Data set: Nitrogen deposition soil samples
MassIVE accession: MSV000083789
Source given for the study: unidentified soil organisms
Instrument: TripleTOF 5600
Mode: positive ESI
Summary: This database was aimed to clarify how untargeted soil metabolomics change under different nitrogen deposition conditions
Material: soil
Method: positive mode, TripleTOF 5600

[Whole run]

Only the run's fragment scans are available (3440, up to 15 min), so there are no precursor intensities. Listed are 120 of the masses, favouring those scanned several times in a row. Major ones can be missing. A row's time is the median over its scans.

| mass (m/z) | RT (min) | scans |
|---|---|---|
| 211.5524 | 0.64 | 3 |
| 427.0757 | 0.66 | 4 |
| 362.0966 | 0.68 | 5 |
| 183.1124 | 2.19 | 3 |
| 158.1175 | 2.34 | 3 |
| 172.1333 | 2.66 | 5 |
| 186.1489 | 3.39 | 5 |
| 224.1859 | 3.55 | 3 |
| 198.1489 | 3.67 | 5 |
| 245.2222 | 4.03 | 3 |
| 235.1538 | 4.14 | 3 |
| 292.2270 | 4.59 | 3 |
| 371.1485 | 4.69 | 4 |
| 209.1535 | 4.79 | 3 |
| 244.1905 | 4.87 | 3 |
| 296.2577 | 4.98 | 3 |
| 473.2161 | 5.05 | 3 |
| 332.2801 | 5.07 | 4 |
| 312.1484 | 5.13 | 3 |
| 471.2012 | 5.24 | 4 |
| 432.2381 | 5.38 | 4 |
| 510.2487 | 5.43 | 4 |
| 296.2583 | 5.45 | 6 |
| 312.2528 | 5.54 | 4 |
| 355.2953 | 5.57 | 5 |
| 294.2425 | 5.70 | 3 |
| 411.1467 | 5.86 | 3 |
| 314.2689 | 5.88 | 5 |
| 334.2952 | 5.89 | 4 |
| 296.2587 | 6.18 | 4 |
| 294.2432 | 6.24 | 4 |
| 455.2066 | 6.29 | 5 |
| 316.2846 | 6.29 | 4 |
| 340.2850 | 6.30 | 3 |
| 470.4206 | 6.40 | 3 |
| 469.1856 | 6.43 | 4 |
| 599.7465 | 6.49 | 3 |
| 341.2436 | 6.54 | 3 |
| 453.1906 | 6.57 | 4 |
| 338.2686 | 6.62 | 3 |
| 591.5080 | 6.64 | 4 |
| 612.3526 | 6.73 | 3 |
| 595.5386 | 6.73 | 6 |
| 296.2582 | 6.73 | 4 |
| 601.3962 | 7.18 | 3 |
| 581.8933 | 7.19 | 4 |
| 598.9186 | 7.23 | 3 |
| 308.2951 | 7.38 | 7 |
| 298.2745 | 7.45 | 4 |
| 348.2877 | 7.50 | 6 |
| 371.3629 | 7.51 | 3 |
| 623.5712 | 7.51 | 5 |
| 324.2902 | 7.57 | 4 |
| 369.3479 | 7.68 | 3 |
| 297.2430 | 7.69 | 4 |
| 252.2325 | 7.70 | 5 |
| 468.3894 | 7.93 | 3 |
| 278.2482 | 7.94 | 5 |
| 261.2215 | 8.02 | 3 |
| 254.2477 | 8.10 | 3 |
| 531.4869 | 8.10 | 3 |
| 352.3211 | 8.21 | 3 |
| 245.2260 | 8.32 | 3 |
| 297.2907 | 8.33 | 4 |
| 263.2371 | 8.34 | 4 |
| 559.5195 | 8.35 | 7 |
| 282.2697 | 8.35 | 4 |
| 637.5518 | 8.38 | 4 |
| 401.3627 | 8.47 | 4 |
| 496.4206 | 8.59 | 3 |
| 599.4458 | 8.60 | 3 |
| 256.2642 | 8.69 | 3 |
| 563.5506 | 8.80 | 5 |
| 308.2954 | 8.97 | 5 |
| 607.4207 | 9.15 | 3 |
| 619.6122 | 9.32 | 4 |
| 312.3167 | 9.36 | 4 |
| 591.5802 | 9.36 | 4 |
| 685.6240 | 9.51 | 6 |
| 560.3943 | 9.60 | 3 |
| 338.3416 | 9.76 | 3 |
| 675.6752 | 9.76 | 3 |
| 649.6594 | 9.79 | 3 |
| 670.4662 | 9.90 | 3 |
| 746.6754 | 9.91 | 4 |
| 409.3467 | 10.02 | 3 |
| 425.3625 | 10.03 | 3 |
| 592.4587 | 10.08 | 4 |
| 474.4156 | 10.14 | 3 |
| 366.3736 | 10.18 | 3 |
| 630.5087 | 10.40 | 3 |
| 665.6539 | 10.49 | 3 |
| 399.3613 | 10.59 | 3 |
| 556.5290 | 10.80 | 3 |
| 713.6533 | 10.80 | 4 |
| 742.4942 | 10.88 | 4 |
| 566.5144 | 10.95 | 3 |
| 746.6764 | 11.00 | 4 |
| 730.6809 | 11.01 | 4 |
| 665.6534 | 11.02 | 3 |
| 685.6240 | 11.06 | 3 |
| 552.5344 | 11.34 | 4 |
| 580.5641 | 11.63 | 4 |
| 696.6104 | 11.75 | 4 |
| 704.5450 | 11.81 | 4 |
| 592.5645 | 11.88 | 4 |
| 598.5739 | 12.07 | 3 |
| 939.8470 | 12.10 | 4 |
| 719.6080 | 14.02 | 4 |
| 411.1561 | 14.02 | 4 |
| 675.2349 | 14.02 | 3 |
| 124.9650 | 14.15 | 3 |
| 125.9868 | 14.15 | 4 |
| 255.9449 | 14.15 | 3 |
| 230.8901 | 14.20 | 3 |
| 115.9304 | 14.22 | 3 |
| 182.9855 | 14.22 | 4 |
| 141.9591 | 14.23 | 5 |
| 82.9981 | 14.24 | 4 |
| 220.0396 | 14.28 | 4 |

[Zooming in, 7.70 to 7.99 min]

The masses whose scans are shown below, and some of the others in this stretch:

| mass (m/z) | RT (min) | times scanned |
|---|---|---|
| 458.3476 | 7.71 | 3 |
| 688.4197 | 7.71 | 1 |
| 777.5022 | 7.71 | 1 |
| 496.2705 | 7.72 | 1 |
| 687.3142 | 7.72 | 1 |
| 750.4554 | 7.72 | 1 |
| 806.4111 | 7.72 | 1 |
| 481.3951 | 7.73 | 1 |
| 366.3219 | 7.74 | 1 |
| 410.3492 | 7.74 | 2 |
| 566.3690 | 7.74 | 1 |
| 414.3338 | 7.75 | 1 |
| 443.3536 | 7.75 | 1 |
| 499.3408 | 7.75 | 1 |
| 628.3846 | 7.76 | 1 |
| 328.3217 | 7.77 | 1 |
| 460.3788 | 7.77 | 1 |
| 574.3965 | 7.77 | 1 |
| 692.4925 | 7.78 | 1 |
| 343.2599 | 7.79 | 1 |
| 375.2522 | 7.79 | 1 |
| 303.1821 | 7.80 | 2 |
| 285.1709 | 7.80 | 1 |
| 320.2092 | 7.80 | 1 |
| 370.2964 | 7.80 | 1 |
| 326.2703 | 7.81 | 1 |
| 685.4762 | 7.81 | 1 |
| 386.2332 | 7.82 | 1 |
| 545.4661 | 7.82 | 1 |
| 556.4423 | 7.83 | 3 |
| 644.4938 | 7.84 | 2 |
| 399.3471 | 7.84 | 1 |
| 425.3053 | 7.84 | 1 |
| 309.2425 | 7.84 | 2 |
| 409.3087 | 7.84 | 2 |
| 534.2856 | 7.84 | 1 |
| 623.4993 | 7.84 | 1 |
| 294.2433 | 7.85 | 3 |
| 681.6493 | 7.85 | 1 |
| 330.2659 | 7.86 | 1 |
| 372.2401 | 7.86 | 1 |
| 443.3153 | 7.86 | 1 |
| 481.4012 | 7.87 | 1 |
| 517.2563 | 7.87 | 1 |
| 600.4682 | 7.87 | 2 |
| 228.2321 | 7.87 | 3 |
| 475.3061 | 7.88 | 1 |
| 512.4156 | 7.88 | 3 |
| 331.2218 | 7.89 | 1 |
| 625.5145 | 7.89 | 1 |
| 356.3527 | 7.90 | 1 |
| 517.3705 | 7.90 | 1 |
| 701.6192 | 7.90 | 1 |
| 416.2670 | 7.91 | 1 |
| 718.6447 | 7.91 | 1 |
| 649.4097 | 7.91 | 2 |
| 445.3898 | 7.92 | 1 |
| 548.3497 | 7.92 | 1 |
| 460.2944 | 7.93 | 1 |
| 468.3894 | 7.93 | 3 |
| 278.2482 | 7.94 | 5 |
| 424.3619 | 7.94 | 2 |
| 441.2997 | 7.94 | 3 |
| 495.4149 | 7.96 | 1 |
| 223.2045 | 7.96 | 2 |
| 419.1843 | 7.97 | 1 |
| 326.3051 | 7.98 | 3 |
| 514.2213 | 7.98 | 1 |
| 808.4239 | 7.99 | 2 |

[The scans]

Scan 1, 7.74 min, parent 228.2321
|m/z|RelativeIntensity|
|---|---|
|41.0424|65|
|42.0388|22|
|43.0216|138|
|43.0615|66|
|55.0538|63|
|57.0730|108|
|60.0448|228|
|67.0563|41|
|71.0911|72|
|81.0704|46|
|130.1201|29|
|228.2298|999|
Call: Small ions: 60.0448 C2H6NO+, 55.0538 C4H7+. Formula: undetermined. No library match.

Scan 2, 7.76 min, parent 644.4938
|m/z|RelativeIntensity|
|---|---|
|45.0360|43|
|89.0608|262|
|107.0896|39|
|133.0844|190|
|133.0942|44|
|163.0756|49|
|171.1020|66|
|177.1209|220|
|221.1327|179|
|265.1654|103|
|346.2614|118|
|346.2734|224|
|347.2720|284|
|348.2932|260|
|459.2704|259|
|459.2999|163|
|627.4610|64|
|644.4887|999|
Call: The ion is C32H70NO11+. Likely class: Organooxygen compounds. This scan alone may not settle the call.
Peak formulas, by exact mass: 89.0608 C4H9O2+ | 163.0756 C10H11O2+ | 171.1020 C9H15O3+ | 221.1327 C17H17+ | 265.1654 C12H25O6+ | 346.2614 C18H36NO5+ | 346.2734 C22H36NO2+ | 347.2720 C26H35+ | 348.2932 C22H38NO2+ | 644.4887 precursor

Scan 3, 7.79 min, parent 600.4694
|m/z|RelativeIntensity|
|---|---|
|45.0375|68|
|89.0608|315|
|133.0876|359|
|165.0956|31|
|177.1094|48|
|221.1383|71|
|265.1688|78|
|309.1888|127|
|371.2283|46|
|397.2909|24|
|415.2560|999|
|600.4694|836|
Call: The ion is C30H66NO10+.
Peak formulas, by exact mass: 89.0608 C4H9O2+ | 221.1383 C10H21O5+ | 309.1888 C14H29O7+ | 371.2283 C16H35O9+ | 415.2560 C18H39O10+ | 600.4694 precursor

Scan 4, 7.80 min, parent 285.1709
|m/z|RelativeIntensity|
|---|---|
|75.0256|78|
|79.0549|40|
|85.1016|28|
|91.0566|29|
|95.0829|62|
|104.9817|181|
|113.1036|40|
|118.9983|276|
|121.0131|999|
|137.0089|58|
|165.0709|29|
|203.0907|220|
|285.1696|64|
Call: Tentative formulas, best first: C15H25O5+, score 0.48. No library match.

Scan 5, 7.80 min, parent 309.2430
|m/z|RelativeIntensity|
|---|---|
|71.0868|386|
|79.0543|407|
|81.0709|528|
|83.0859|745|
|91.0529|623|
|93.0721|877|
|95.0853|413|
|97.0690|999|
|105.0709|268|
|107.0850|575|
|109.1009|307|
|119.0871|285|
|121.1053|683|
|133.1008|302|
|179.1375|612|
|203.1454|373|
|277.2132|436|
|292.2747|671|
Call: The ion is C19H33O3+.

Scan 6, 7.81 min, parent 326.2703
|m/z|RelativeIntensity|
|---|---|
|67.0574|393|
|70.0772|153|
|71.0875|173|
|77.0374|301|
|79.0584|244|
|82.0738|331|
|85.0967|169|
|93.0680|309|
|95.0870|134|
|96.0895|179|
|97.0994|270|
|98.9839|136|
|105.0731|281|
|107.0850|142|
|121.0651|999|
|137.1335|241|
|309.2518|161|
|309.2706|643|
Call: The ion is C19H36NO3+. This scan alone may not settle the call. Some main peaks are unassigned, so the spectrum may be mixed.

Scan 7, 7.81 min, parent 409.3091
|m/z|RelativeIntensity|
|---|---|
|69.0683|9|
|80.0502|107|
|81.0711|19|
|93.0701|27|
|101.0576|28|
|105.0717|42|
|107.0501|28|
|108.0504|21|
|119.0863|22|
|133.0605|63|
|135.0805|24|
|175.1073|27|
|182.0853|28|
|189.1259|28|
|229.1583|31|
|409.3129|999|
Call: The ion is C28H41O2+. This scan alone may not settle the call.

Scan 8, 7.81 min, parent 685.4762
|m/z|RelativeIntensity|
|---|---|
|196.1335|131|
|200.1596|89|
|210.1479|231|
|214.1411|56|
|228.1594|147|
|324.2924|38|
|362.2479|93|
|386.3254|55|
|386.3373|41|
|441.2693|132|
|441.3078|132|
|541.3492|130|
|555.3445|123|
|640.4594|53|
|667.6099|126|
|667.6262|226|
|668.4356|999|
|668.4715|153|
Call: Ion C35H65N4O9+, likely [M+NH4]+ of C35H61N3O9; structure open.

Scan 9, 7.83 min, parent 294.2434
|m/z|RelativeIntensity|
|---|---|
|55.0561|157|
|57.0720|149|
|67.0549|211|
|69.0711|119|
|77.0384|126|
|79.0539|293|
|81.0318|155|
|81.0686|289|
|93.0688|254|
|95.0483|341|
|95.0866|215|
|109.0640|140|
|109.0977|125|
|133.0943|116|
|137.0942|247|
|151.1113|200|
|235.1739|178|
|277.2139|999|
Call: The ion is C18H32NO2+.
Peak formulas, by exact mass: 67.0549 C5H7+ | 69.0711 C5H9+ | 77.0384 C6H5+ | 79.0539 C6H7+ | 81.0686 C6H9+ | 93.0688 C7H9+ | 95.0483 C6H7O+ | 95.0866 C7H11+ | 109.0640 C7H9O+ | 151.1113 C10H15O+ | 277.2139 C18H29O2+ (loss of NH3)

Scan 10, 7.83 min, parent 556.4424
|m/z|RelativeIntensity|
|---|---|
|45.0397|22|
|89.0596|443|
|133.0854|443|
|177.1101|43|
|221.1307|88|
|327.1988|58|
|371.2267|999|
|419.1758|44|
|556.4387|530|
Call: Likely Octaethylene glycol monododecyl ether, CCCCCCCCCCCCOCCOCCOCCOCCOCCOCCOCCOCCO or a close isomer (C28H58O9, [M+NH4]+).
Peak formulas, by exact mass: 89.0596 C4H9O2+ | 133.0854 C6H13O3+ | 221.1307 C17H17+ | 327.1988 C14H31O8+ | 371.2267 C16H35O9+ | 556.4387 precursor

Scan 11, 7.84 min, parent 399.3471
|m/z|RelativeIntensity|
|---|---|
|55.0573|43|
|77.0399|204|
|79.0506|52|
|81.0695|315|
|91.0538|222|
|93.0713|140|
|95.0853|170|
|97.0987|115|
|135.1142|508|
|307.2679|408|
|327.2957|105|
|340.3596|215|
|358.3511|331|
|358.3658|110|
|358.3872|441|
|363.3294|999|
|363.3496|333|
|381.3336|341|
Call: Best ion formula, uncertain: C24H47O4+.

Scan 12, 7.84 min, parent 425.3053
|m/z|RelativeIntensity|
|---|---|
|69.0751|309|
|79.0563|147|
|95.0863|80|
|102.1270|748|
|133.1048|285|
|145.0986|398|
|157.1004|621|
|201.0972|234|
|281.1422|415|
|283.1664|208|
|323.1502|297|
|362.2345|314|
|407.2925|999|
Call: Best ion formula, uncertain: C28H41O3+. Another ion of the same compound would help confirm this.

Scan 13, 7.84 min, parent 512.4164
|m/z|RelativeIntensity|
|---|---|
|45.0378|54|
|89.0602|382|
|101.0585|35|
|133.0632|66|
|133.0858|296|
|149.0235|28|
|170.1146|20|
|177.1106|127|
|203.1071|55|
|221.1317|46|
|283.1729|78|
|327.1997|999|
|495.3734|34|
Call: Ion C26H58NO8+, likely [M+NH4]+ of C26H54O8; structure open.
Possible structures for C26H54O8 [M+NH4]+ (probability): Dodecylheptaglycol, CCCCCCCCCCCCOCCOCCOCCOCCOCCOCCOCCO 0.18 | CCCCCCCCCCC(C)OCCOCCOCCOCCOCCOCCOCCO (in silico) 0.07 | CCCCCCCC(CCCC)OCCOCCOCCOCCOCCOCCOCCO 0.06 | something else 0.69
Peak formulas, by exact mass: 89.0602 C4H9O2+ | 133.0858 C6H13O3+ | 177.1106 C8H17O4+ | 203.1071 C13H15O2+ | 283.1729 C12H27O7+ | 327.1997 C14H31O8+

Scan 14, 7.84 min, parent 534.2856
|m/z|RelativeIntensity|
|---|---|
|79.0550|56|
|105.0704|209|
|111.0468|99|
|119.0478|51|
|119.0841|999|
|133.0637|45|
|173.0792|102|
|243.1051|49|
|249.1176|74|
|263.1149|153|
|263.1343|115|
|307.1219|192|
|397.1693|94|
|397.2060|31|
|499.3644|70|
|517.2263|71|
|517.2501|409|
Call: Best ion formula, uncertain: C32H40NO6+. Another ion of the same compound would help confirm this.
Peak formulas, by exact mass: 79.0550 C6H7+ | 105.0704 C8H9+ | 119.0478 C8H7O+ | 119.0841 C9H11+ | 133.0637 C9H9O+

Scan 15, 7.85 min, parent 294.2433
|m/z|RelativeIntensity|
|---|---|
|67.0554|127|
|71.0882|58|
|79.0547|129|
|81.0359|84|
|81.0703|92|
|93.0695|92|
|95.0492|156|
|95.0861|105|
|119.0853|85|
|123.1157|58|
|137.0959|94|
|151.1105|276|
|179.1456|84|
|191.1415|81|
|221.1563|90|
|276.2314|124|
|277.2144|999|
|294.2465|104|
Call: The ion is C18H32NO2+.
Peak formulas, by exact mass: 67.0554 C5H7+ | 79.0547 C6H7+ | 81.0703 C6H9+ | 93.0695 C7H9+ | 95.0492 C6H7O+ | 95.0861 C7H11+ | 119.0853 C9H11+ | 123.1157 C9H15+ | 137.0959 C9H13O+ | 151.1105 C10H15O+ | 191.1415 C13H19O+ | 276.2314 C18H30NO+ (loss of H2O) | 277.2144 C18H29O2+ (loss of NH3) | 294.2465 precursor

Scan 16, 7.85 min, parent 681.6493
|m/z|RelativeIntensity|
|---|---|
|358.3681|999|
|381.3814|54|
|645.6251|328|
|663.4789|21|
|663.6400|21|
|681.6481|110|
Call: Best ion formula, uncertain: C42H85N2O4+.
Possible structures for C42H84N2O4 [M+H]+ (probability): CCCCCCC(O)CCCCCCCCCCC(=O)NCCCCCCNC(=O)CCCCCCCCCCC(O)CCCCCC 0.43 | something else 0.57
Peak formulas, by exact mass: 358.3681 C22H48NO2+ | 381.3814 C24H49N2O+ | 645.6251 C42H81N2O2+ (loss of 2 H2O) | 681.6481 precursor

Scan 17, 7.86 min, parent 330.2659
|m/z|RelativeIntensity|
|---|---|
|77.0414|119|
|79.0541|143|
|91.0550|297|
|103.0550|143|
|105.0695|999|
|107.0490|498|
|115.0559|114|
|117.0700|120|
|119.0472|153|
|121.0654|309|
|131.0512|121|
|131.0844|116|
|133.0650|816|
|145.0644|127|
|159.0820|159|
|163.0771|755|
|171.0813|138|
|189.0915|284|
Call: Best ion formula, uncertain: C18H36NO4+.
Peak formulas, by exact mass: 79.0541 C6H7+ | 91.0550 C7H7+ | 103.0550 C8H7+ | 105.0695 C8H9+ | 107.0490 C7H7O+ | 117.0700 C9H9+ | 121.0654 C8H9O+ | 131.0844 C10H11+ | 133.0650 C9H9O+ | 145.0644 C10H9O+ | 159.0820 C11H11O+

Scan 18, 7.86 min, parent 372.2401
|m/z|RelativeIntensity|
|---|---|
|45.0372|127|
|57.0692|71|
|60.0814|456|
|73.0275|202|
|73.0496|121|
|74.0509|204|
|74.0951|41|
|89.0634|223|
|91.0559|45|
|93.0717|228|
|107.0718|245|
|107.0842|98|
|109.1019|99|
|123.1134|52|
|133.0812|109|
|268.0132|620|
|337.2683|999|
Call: Small ions: 109.1019 C8H13+, 73.0275 C3H5O2+, 60.0814 C3H10N+, 57.0692 C4H9+. Formula: undetermined. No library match.

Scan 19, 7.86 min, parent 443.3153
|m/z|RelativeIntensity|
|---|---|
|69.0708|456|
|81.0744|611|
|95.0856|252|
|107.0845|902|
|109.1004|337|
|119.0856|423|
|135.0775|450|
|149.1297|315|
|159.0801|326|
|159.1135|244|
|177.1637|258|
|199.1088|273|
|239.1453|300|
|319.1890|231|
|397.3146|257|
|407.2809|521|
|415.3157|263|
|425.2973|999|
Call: Best ion formula, uncertain: C28H43O4+.

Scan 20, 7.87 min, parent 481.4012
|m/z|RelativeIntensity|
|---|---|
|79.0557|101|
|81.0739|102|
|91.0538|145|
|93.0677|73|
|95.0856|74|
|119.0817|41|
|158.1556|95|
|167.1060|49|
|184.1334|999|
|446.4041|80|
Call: Best ion formula, uncertain: C28H53N2O4+. This scan alone may not settle the call.
Peak formulas, by exact mass: 79.0557 C6H7+ | 91.0538 C7H7+ | 95.0856 C7H11+ | 119.0817 C4H11N2O2+ | 158.1556 C9H20NO+ | 167.1060 C10H15O2+ | 184.1334 C10H18NO2+

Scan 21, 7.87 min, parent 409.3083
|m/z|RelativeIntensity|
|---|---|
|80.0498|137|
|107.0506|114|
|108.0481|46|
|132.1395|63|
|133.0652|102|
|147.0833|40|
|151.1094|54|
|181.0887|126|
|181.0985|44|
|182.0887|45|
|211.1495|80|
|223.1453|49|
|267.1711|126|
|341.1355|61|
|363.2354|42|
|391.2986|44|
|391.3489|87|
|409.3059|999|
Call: Mass differences fit H2O to 391.2986. Small ions: 132.1395 C7H18NO+, 80.0498 C5H6N+. Tentative formulas, best first: C23H41N2O4+, score 0.24. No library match.

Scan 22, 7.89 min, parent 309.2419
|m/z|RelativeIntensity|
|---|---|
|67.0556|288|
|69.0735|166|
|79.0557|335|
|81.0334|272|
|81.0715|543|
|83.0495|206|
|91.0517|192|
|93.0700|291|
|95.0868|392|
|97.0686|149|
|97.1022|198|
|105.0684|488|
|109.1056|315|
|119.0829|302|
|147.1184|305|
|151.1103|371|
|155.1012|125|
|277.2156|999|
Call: The ion is C19H33O3+.
Peak formulas, by exact mass: 67.0556 C5H7+ | 79.0557 C6H7+ | 81.0334 C5H5O+ | 83.0495 C5H7O+ | 93.0700 C7H9+ | 95.0868 C7H11+ | 97.1022 C7H13+ | 147.1184 C11H15+ | 277.2156 C18H29O2+ (loss of CH4O)

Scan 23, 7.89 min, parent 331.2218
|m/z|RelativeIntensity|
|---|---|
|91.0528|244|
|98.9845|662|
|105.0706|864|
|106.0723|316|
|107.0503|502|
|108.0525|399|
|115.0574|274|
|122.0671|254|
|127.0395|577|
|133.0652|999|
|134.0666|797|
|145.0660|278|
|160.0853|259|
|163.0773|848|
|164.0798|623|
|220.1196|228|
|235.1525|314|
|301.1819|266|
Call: Best ion formula, uncertain: C19H32NaO3+. Another ion of the same compound would help confirm this.
Peak formulas, by exact mass: 105.0706 C8H9+ | 107.0503 C7H7O+ | 127.0395 C6H7O3+ | 133.0652 C9H9O+ | 145.0660 C10H9O+

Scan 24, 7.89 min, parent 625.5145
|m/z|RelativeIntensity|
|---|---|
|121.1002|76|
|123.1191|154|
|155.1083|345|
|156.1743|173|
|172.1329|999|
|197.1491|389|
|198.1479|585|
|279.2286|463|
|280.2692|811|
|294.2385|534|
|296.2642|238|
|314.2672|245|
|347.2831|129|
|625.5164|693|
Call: Small ions: 156.1743 C10H22N+, 155.1083 C9H15O2+. Formula: undetermined. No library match.

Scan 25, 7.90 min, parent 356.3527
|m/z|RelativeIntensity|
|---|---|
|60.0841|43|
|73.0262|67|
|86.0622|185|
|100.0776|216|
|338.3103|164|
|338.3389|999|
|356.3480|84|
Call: Best ion formula, uncertain: C22H46NO2+. This scan alone may not settle the call.
Peak formulas, by exact mass: 338.3389 C22H44NO+ (loss of H2O)

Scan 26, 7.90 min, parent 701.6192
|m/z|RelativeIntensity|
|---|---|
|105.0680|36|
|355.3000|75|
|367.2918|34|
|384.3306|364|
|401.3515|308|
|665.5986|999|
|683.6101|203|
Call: Tentatively CCCCCCC(O)CCCCCCCCCCC(=O)NCc1cccc(CNC(=O)CCCCCCCCCCC(O)CCCCCC)c1 or a related isomer (C44H80N2O4, [M+H]+).
Peak formulas, by exact mass: 355.3000 C25H39O+ | 401.3515 C26H45N2O+ | 665.5986 C44H77N2O2+ (loss of 2 H2O) | 683.6101 C44H79N2O3+ (loss of H2O)

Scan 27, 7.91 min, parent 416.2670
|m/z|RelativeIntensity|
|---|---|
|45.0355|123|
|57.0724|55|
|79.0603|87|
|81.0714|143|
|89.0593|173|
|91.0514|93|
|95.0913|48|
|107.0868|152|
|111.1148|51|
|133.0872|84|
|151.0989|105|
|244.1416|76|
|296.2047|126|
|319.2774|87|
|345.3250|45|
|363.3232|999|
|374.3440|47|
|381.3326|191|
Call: Small ions: 107.0868 C8H11+, 89.0593 C4H9O2+, 81.0714 C6H9+. Commonly read as 89.0593 (polyethylene glycol unit), though other structures fit. Formula: undetermined. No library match.

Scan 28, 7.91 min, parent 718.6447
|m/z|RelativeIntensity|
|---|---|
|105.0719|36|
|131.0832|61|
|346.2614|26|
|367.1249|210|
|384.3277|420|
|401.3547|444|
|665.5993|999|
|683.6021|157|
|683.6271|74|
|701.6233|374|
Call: Ion C44H84N3O4+, likely [M+NH4]+ of C44H80N2O4; structure open.
Peak formulas, by exact mass: 384.3277 C26H42NO+ | 401.3547 C26H45N2O+ | 665.5993 C44H77N2O2+ (loss of 2 H2O + NH3) | 701.6233 C44H81N2O4+ (loss of NH3)

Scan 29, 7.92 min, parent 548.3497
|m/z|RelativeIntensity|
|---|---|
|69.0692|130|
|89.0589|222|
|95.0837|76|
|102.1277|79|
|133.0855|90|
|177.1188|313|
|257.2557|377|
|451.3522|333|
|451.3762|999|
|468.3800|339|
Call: Small ions: 102.1277 C6H16N+, 89.0589 C4H9O2+, 69.0692 C5H9+. Commonly read as 89.0589 (polyethylene glycol unit), though other structures fit. Formula: undetermined. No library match.

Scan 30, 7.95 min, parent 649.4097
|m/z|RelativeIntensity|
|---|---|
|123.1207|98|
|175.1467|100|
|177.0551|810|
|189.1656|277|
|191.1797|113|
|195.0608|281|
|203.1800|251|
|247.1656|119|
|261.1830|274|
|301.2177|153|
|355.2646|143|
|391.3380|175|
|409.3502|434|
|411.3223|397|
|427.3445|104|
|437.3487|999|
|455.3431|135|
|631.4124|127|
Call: The ion is C40H57O7+.
Peak formulas, by exact mass: 175.1467 C13H19+ | 177.0551 C10H9O3+ | 189.1656 C14H21+ | 191.1797 C14H23+ | 203.1800 C15H23+ | 261.1830 C17H25O2+ | 301.2177 C20H29O2+ | 355.2646 C24H35O2+ | 391.3380 C29H43+ | 409.3502 C29H45O+ | 411.3223 C28H43O2+ | 427.3445 C25H47O5+

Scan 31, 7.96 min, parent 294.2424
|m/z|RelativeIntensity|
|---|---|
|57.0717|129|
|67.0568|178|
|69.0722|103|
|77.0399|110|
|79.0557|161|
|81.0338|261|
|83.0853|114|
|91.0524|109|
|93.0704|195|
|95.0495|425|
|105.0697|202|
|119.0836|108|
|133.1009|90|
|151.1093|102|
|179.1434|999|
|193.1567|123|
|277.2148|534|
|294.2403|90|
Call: The ion is C18H32NO2+.
Peak formulas, by exact mass: 77.0399 C6H5+ | 79.0557 C6H7+ | 81.0338 C5H5O+ | 83.0853 C6H11+ | 93.0704 C7H9+ | 95.0495 C6H7O+ | 105.0697 C8H9+ | 133.1009 C10H13+ | 179.1434 C12H19O+ | 277.2148 C18H29O2+ (loss of NH3) | 294.2403 precursor

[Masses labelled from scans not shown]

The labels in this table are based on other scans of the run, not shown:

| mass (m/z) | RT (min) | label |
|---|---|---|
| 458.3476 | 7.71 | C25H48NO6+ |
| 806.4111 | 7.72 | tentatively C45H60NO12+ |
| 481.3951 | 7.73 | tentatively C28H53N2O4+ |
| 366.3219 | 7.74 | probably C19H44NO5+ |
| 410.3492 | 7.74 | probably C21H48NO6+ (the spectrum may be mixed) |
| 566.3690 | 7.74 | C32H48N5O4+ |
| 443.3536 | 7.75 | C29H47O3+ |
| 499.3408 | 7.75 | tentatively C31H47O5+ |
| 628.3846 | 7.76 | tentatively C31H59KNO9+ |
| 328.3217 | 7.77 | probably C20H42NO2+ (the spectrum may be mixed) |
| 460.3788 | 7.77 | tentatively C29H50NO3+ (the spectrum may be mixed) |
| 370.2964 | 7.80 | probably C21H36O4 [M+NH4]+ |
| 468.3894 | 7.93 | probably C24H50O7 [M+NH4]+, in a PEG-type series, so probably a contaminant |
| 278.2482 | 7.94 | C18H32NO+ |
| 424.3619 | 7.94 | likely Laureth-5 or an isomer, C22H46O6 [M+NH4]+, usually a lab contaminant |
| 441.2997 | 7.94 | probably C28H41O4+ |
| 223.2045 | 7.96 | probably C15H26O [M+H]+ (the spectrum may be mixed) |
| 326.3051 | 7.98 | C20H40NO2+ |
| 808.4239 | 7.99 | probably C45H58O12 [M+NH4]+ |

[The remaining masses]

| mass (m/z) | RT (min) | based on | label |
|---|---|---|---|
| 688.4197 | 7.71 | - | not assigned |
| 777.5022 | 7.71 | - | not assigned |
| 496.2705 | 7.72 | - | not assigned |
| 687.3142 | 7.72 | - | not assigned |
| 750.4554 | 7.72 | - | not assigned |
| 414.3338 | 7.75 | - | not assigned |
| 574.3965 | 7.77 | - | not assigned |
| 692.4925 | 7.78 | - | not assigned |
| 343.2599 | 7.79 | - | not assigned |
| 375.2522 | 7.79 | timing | probably [M+Na]+ of the molecule that gives 370.2964 (C21H36O4) |
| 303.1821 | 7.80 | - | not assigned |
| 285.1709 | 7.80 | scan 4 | not assigned |
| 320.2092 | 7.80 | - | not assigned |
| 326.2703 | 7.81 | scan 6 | probably C19H36NO3+ (the spectrum may be mixed) |
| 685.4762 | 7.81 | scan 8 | probably C35H61N3O9 [M+NH4]+ |
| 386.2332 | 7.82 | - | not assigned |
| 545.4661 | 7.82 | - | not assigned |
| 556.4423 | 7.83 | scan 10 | likely Octaethylene glycol monododecyl ether or an isomer, C28H58O9 [M+NH4]+, usually a lab contaminant |
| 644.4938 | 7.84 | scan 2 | probably C32H70NO11+, in a PEG-type series, so probably a contaminant |
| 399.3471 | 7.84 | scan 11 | tentatively C24H47O4+ |
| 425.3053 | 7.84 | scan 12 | tentatively C28H41O3+ |
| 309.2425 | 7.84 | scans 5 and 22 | probably C19H33O3+ |
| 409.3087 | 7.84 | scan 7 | probably C28H41O2+ |
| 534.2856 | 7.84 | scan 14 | tentatively C32H40NO6+ |
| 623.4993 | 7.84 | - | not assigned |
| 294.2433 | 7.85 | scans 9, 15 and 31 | C18H32NO2+ |
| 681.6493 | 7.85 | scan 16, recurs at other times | tentatively C42H85N2O4+ (perhaps background, or a peak's tail) |
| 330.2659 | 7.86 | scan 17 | tentatively C18H36NO4+ |
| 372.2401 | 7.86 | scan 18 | not assigned |
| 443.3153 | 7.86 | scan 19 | tentatively C28H43O4+ |
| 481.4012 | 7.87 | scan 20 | tentatively C28H53N2O4+ |
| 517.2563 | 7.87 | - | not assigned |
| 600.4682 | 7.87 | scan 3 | C30H66NO10+, in a PEG-type series, so probably a contaminant |
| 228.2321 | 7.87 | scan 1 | not assigned |
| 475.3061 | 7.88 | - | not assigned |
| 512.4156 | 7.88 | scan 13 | probably C26H54O8 [M+NH4]+, in a PEG-type series, so probably a contaminant |
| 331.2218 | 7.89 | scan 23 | tentatively C19H32NaO3+ |
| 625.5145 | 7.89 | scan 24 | not assigned |
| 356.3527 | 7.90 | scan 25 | tentatively C22H46NO2+ |
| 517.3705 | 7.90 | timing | probably [M+Na]+ of the molecule that gives 512.4156 (C26H54O8), in a PEG-type series, so probably a contaminant |
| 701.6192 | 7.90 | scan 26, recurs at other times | tentatively CCCCCCC(O)CCCCCCCCCCC(=O)NCc1cccc(CNC(=O)CCCCCCCCCCC(O)CCCCCC)c1 or an isomer, C44H80N2O4 [M+H]+, usually a lab contaminant (perhaps background, or a peak's tail) |
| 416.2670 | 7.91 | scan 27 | not assigned |
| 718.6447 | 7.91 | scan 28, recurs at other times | probably C44H80N2O4 [M+NH4]+ (perhaps background, or a peak's tail) |
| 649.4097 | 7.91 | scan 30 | C40H57O7+ |
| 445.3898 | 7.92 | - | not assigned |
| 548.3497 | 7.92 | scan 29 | not assigned |
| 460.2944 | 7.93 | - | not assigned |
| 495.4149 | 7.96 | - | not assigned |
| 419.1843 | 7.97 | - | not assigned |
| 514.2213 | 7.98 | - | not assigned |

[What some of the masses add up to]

- At 7.80 min, 2 masses probably come from one molecule, C21H36O4: 370.2964 [M+NH4]+ and 375.2522 [M+Na]+.
- At 7.88 min, 2 masses probably come from one molecule, C26H54O8, in a PEG-type series, so probably a contaminant: 512.4156 [M+NH4]+ and 517.3705 [M+Na]+.